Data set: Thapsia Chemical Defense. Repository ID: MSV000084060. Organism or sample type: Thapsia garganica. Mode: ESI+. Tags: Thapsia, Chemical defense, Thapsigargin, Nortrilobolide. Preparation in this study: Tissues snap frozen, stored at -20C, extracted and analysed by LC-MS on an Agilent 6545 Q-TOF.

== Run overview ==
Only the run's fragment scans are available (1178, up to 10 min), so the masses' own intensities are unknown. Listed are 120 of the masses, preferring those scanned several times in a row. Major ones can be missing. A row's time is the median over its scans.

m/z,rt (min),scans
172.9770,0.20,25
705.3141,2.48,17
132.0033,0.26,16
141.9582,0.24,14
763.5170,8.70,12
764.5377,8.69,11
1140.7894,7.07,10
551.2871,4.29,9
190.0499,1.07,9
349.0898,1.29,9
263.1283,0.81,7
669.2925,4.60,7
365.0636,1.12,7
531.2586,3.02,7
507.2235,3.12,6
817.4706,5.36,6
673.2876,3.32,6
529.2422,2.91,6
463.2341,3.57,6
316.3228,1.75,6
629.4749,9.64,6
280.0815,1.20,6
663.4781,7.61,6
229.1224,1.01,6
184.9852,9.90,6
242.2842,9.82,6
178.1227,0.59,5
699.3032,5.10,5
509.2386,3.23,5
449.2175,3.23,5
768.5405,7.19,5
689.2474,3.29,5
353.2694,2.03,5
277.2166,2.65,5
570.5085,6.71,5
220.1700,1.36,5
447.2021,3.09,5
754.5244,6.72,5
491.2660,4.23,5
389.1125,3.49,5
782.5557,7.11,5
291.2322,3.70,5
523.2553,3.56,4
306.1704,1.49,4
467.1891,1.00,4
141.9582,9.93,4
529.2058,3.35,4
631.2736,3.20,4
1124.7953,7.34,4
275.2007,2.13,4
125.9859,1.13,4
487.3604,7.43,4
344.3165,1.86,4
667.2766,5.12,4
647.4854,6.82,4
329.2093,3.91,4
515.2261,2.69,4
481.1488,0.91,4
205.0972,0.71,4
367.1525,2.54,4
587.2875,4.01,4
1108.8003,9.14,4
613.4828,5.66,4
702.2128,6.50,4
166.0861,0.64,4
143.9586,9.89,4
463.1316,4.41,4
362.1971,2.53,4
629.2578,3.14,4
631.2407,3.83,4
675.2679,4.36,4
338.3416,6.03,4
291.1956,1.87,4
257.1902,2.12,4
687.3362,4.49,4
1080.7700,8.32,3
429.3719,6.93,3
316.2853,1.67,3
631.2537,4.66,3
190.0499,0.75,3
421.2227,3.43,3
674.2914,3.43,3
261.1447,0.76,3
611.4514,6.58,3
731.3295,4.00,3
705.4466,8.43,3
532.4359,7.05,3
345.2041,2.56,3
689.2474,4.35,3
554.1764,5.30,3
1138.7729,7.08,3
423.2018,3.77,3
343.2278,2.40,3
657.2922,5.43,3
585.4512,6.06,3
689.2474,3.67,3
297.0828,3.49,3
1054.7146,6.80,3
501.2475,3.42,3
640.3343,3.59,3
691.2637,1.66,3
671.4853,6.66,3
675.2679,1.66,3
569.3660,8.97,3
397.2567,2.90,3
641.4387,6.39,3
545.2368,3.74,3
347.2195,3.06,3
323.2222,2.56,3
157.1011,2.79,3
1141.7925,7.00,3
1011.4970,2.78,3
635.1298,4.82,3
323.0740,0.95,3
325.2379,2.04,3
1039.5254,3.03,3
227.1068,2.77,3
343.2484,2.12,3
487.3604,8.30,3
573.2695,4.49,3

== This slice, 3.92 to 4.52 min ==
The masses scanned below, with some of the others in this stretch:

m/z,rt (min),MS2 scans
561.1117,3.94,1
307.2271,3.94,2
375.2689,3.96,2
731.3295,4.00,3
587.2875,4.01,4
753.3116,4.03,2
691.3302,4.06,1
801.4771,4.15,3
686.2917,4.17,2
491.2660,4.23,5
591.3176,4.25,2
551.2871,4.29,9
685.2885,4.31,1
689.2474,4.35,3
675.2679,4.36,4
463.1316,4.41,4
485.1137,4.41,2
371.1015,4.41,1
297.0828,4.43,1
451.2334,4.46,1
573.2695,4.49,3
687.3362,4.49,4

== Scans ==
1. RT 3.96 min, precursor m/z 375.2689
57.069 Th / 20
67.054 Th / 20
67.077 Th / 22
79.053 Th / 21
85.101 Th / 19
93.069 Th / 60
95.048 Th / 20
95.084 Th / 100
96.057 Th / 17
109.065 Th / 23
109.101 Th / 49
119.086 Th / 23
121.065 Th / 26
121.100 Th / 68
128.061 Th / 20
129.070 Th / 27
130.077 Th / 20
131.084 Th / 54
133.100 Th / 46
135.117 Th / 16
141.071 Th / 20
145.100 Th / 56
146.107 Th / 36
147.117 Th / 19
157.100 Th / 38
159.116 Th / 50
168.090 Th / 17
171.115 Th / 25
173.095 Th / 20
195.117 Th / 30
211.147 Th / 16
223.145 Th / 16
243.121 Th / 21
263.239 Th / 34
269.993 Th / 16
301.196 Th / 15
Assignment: Tentative composition C27H35O+. This scan alone may not settle the call. Confidence 0.72.
Chance of each structure:
- 3-hydroxy-10'-apo-alpha-carotenal, CC(C=CC=O)=CC=CC=C(C)C=CC=C(C)C=CC1C(C)=CC(O)CC1(C)C as [M+H-H2O]+ (8%)
- CC(C=CC=O)=CC=CC=C(C)C=CC=C(C)C=CC1C(C)=CC=CC1(C)C as [M+H]+ (in silico) (5%)
- not listed (87%)
Peak assignments:
- 57.069 = C4H9+
- 67.054 = C5H7+
- 79.053 = C6H7+
- 85.101 = C6H13+
- 93.069 = C7H9+
- 95.048 = C6H7O+
- 95.084 = C7H11+
- 109.065 = C7H9O+
- 109.101 = C8H13+
- 119.086 = C9H11+
- 121.065 = C8H9O+
- 121.100 = C9H13+
- 128.061 = C10H8+•
- 129.070 = C10H9+
- 130.077 = C10H10+•
- 131.084 = C10H11+
- 133.100 = C10H13+
- 135.117 = C10H15+
- 145.100 = C11H13+
- 147.117 = C11H15+
- 157.100 = C12H13+
- 159.116 = C12H15+
- 171.115 = C13H15+
- 173.095 = C12H13O+
- 195.117 = C15H15+
- 211.147 = C16H19+
- 301.196 = C23H25+

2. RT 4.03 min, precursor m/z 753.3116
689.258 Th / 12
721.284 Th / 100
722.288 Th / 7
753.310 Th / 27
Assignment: Likely formula C39H46N4O10 ([M+Na]+, ion C39H46N4NaO10+). This ion alone may not settle the call. Confidence 0.77.
Peak assignments:
- 721.284 = C38H42N4NaO9+
- 753.310 = precursor

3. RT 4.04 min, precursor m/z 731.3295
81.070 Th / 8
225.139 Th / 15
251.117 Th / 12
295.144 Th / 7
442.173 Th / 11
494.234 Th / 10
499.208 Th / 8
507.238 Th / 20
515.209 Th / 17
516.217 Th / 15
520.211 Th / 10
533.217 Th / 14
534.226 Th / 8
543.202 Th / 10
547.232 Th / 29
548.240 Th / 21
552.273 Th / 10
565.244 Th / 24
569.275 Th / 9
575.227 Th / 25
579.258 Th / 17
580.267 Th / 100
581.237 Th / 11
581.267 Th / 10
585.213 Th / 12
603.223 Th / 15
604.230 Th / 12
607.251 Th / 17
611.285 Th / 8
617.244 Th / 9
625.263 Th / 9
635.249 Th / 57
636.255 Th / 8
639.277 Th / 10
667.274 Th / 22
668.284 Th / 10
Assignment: Appears at about the same time as scan 2, and the two masses fit one molecule, C39H46N4O10, as [M+Na]+ there and [M+H]+ here. So this ion is probably C39H47N4O10+.
Peak assignments:
- 81.070 = C6H9+
- 225.139 = C15H17N2+
- 251.117 = C16H15N2O+
- 295.144 = C18H19N2O2+
- 442.173 = C26H24N3O4+
- 515.209 = C25H31N4O8+
- 516.217 = C27H34NO9+
- 520.211 = C33H30NO5+
- 533.217 = C31H33O8+
- 534.226 = C34H32NO5+
- 543.202 = C32H31O8+
- 547.232 = C32H35O8+
- 552.273 = C35H38NO5+
- 569.275 = C33H37N4O5+
- 575.227 = C33H35O9+
- 607.251 = C34H39O10+
- 617.244 = C34H37N2O9+
- 625.263 = C35H37N4O7+
- 635.249 = C36H35N4O7+
- 639.277 = C36H39N4O7+
- 667.274 = C37H39N4O8+

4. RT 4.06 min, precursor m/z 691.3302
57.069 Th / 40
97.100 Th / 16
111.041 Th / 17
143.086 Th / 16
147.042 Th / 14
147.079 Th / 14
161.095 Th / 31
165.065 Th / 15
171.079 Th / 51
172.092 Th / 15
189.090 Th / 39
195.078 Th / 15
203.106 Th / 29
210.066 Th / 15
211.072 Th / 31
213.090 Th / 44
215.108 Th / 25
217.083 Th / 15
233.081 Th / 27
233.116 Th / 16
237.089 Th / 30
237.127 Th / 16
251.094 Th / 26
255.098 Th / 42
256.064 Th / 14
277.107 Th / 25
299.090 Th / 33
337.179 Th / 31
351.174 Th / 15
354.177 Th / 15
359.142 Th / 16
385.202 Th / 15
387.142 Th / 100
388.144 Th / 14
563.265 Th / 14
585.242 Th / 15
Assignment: Fragments with one fitting formula: 143.086 C11H11+, 97.100 C7H13+, 57.069 C4H9+.

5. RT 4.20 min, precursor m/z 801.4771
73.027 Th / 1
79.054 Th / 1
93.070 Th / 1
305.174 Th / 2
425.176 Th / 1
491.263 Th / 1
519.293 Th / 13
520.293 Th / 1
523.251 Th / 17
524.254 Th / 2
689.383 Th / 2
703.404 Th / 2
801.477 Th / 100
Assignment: Tentative composition C43H70NaO12+. Confidence 0.51.
Peak assignments:
- 73.027 = C3H5O2+
- 79.054 = C6H7+
- 93.070 = C7H9+
- 305.174 = C18H25O4+
- 801.477 = precursor

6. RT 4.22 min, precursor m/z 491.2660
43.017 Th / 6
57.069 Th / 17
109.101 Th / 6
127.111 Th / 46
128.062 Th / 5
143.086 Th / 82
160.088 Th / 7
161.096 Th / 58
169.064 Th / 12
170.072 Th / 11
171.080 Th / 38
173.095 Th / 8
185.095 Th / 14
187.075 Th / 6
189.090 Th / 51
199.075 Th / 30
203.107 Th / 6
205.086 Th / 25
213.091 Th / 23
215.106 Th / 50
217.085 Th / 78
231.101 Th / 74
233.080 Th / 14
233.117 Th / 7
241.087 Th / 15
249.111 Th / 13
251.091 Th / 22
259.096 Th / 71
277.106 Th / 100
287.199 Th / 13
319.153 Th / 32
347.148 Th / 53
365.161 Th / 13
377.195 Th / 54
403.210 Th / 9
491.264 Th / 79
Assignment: Likely formula C27H38O8 ([M+H]+, ion C27H39O8+). This scan alone may not settle the call. Confidence 0.76.
Peak assignments:
- 43.017 = C2H3O+
- 57.069 = C4H9+
- 109.101 = C8H13+
- 127.111 = C8H15O+
- 143.086 = C11H11+
- 161.096 = C11H13O+
- 169.064 = C12H9O+
- 170.072 = C12H10O+•
- 171.080 = C12H11O+
- 173.095 = C12H13O+
- 185.095 = C13H13O+
- 187.075 = C12H11O2+
- 189.090 = C12H13O2+
- 199.075 = C13H11O2+
- 203.107 = C13H15O2+
- 205.086 = C12H13O3+
- 213.091 = C14H13O2+
- 215.106 = C14H15O2+
- 217.085 = C13H13O3+
- 231.101 = C14H15O3+
- 233.080 = C13H13O4+
- 233.117 = C14H17O3+
- 249.111 = C14H17O4+
- 251.091 = C13H15O5+
- 259.096 = C15H15O4+
- 277.106 = C15H17O5+
- 287.199 = C19H27O2+
- 319.153 = C18H23O5+
- 347.148 = C19H23O6+
- 365.161 = C19H25O7+
- 377.195 = C21H29O6+
- 403.210 = C23H31O6+
- 491.264 = precursor

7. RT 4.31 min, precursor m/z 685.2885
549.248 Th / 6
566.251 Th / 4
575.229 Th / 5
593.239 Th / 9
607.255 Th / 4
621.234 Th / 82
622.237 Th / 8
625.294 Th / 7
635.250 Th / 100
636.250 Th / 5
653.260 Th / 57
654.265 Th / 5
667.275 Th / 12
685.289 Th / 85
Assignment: Likely formula C37H40N4O9 ([M+H]+, ion C37H41N4O9+). Confidence 0.70.
Chance of each structure for C37H40N4O9 [M+H]+:
- CCC1(C)C(=O)c2cc3[nH]c(cc4nc(c(C(=O)C(=O)OC)c5[nH]c(cc1n2)c(C)c5C(=O)OC)C(CCC(=O)OC)C4C)c(C)c3C(C)=O (8%)
- CCC1=C(C=O)c2cc3[nH]c(cc4nc(c5c6[nH]c(cc1n2)c(C)c6C(=O)C5(OC)C(=O)OC)C(CCC(=O)OC)C4C)c(C)c3C(O)CO (in silico) (3%)
- not listed (89%)
Peak assignments:
- 593.239 = C34H33N4O6+
- 607.255 = C35H35N4O6+
- 621.234 = C35H33N4O7+
- 635.250 = C36H35N4O7+
- 653.260 = C36H37N4O8+
- 667.275 = C37H39N4O8+
- 685.289 = precursor

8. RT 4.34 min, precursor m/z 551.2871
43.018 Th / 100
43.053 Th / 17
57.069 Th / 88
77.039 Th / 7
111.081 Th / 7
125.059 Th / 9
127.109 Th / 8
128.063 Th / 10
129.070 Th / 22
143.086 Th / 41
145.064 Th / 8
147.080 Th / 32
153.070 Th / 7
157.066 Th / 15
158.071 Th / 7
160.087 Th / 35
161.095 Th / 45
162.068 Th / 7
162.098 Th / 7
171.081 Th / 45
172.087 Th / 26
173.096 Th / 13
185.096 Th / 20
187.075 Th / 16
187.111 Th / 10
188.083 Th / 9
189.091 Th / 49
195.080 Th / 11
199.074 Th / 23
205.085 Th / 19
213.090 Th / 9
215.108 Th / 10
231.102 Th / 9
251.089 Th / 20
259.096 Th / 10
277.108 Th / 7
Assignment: Likely formula C29H42O10 ([M+H]+, ion C29H43O10+). Confidence 0.79.
Peak assignments:
- 43.018 = C2H3O+
- 43.053 = C3H7+
- 57.069 = C4H9+
- 77.039 = C6H5+
- 111.081 = C7H11O+
- 125.059 = C7H9O2+
- 129.070 = C10H9+
- 143.086 = C11H11+
- 145.064 = C10H9O+
- 147.080 = C10H11O+
- 153.070 = C12H9+
- 160.087 = C11H12O+•
- 161.095 = C11H13O+
- 171.081 = C12H11O+
- 172.087 = C12H12O+•
- 173.096 = C12H13O+
- 185.096 = C13H13O+
- 187.075 = C12H11O2+
- 187.111 = C13H15O+
- 189.091 = C12H13O2+
- 195.080 = C14H11O+
- 199.074 = C13H11O2+
- 205.085 = C12H13O3+
- 213.090 = C14H13O2+
- 231.102 = C14H15O3+
- 251.089 = C13H15O5+
- 259.096 = C15H15O4+
- 277.108 = C15H17O5+

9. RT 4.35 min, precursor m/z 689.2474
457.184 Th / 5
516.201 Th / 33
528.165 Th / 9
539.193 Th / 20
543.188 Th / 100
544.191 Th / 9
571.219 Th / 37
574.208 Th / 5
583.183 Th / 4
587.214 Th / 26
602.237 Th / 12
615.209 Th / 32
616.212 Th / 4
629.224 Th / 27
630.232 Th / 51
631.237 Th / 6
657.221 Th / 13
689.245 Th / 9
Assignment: Precursor loses CH4O to 657.221, C2H4O2 to 629.224, C6H10O4 to 543.188. Candidate ion formulas, none certain: C38H38N2NaO9+, score 0.15.

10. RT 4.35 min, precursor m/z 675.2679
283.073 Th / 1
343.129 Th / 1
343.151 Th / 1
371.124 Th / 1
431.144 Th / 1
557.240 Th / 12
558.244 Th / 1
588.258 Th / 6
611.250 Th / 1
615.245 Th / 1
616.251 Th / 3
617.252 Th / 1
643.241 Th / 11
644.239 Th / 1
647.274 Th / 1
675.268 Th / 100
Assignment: Precursor loses CH4O to 643.241, C2H4O2 to 615.245.

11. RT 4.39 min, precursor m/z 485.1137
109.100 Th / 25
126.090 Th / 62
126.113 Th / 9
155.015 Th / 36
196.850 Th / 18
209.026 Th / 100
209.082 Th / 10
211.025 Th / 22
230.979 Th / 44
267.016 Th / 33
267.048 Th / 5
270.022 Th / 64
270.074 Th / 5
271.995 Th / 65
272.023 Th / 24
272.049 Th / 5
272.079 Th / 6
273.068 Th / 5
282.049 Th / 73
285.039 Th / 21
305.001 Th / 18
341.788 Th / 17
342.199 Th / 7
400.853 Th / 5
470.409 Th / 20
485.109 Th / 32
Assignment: Tentative composition C23H21F3N2NaO3S+. This ion alone may not settle the call. Confidence 0.54.
Peak assignments:
- 109.100 = C8H13+
- 126.090 = C7H12NO+
- 155.015 = C7H7O2S+
- 209.026 = C10H9O3S+
- 270.022 = C14H8NO3S+
- 282.049 = C15H8F3NNa+
- 485.109 = precursor

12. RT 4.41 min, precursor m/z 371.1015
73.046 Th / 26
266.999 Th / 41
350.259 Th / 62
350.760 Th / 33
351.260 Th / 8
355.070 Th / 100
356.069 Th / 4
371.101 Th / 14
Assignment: Likely siloxane background ion. Confidence 0.95.

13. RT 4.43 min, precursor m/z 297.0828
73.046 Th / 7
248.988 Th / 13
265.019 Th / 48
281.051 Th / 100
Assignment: Likely siloxane background ion. Confidence 0.95.

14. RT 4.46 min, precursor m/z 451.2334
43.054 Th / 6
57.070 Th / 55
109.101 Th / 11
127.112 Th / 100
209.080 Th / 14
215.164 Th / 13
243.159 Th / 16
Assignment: Candidate ion formulas, none certain: C24H35O8+, score 0.76; C25H31N4O4+, score 0.20. Top candidate: [M+H]+ of C24H34O8. If C24H35O8+: assigned product ions: 243.159 C13H23O4+, 215.164 C12H23O3+, 209.080 C11H13O4+, 127.112 C8H15O+, 109.101 C8H13+, 57.070 C4H9+, 43.054 C3H7+.

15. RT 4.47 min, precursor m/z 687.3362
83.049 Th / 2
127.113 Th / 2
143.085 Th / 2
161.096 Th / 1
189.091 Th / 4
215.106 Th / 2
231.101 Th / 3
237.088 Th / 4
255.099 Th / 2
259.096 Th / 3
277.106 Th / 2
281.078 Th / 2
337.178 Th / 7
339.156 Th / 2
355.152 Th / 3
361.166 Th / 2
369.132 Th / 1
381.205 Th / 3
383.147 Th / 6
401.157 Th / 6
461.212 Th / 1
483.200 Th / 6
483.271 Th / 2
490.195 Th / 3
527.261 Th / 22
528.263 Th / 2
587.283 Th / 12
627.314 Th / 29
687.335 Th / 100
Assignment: [M+Na]+ of C35H52O12; a weak lead is CC=C(C)C(=O)OC1C(C)=C2C(C1OC(=O)CCCCCCC)C(C)(OC(C)=O)CC(OC(=O)C(C)CC)C1(O)C2OC(=O)C1(C)O or something close to it. Confidence 0.51. Class: Carboxylic acids and derivatives.
Chance of each structure for C35H52O12 [M+Na]+:
- CC=C(C)C(=O)OC1C(C)=C2C(C1OC(=O)CCCCCCC)C(C)(OC(C)=O)CC(OC(=O)C(C)CC)C1(O)C2OC(=O)C1(C)O (22%)
- CC=C(C)C(=O)OC1C(C)=C2C(C1OC(=O)CCCC(C)CC)C(C)(OC(C)=O)CC(OC(=O)C(C)CC)C1(O)C2OC(=O)C1(C)O (7%)
- CC=C(C)C(=O)OC1C(C)=C2C(C1OC(=O)CCCCC(C)C)C(C)(OC(C)=O)CC(OC(=O)C(C)CC)C1(O)C2OC(=O)C1(C)O (3%)
- not listed (68%)
Peak assignments:
- 83.049 = C5H7O+
- 143.085 = C11H11+
- 161.096 = C11H13O+
- 189.091 = C12H13O2+
- 215.106 = C14H15O2+
- 231.101 = C14H15O3+
- 237.088 = C14H14NaO2+
- 259.096 = C15H15O4+
- 277.106 = C15H17O5+
- 361.166 = C20H25O6+
- 483.200 = C25H32NaO8+
- 687.335 = precursor

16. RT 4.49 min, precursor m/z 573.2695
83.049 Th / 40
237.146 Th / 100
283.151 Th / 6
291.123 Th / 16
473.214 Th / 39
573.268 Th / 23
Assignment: Likely Neohelmanthicin B, CC=C(C)C(=O)OC(c1cc(OC)c2c(c1)OCO2)C(C)OC(=O)C(C)(O)C(C)OC(=O)CCCCCCC (C29H42O10, [M+Na]+). Confidence 0.71.
Chance of each structure for C29H42O10 [M+Na]+:
- Neohelmanthicin B, CC=C(C)C(=O)OC(c1cc(OC)c2c(c1)OCO2)C(C)OC(=O)C(C)(O)C(C)OC(=O)CCCCCCC (71%)
- not listed (29%)
Peak assignments:
- 83.049 = C5H7O+
- 283.151 = C13H24NaO5+
- 291.123 = C16H19O5+
- 573.268 = precursor

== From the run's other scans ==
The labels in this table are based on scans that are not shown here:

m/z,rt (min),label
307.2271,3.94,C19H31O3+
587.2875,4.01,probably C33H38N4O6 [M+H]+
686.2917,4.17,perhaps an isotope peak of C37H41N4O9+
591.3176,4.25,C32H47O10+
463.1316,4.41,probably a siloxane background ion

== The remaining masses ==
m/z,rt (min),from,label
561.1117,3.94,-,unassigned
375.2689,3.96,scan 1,tentatively C27H35O+
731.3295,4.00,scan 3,probably C39H46N4O10 [M+H]+
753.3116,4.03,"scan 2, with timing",probably [M+Na]+ of the molecule that gives 731.3295 (C39H46N4O10)
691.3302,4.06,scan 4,unassigned
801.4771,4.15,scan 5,tentatively C43H70NaO12+
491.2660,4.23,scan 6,probably C27H38O8 [M+H]+
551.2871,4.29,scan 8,probably C29H42O10 [M+H]+
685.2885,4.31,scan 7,probably C37H40N4O9 [M+H]+
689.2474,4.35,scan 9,unassigned
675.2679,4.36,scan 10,unassigned
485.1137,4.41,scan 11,tentatively C23H21F3N2NaO3S+
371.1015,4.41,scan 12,probably a siloxane background ion
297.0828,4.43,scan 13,probably a siloxane background ion
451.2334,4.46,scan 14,unassigned
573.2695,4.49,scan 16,"likely Neohelmanthicin B, C29H42O10 [M+Na]+"
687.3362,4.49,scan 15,"tentatively CC=C(C)C(=O)OC1C(C)=C2C(C1OC(=O)CCCCCCC)C(C)(OC(C)=O)CC(OC(=O)C(C)CC)C1(O)C2OC(=O)C1(C)O or an isomer, C35H52O12 [M+Na]+"

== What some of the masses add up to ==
- At 4.00 min, 2 masses probably come from one molecule, C39H46N4O10: 731.3295 [M+H]+ and 753.3116 [M+Na]+.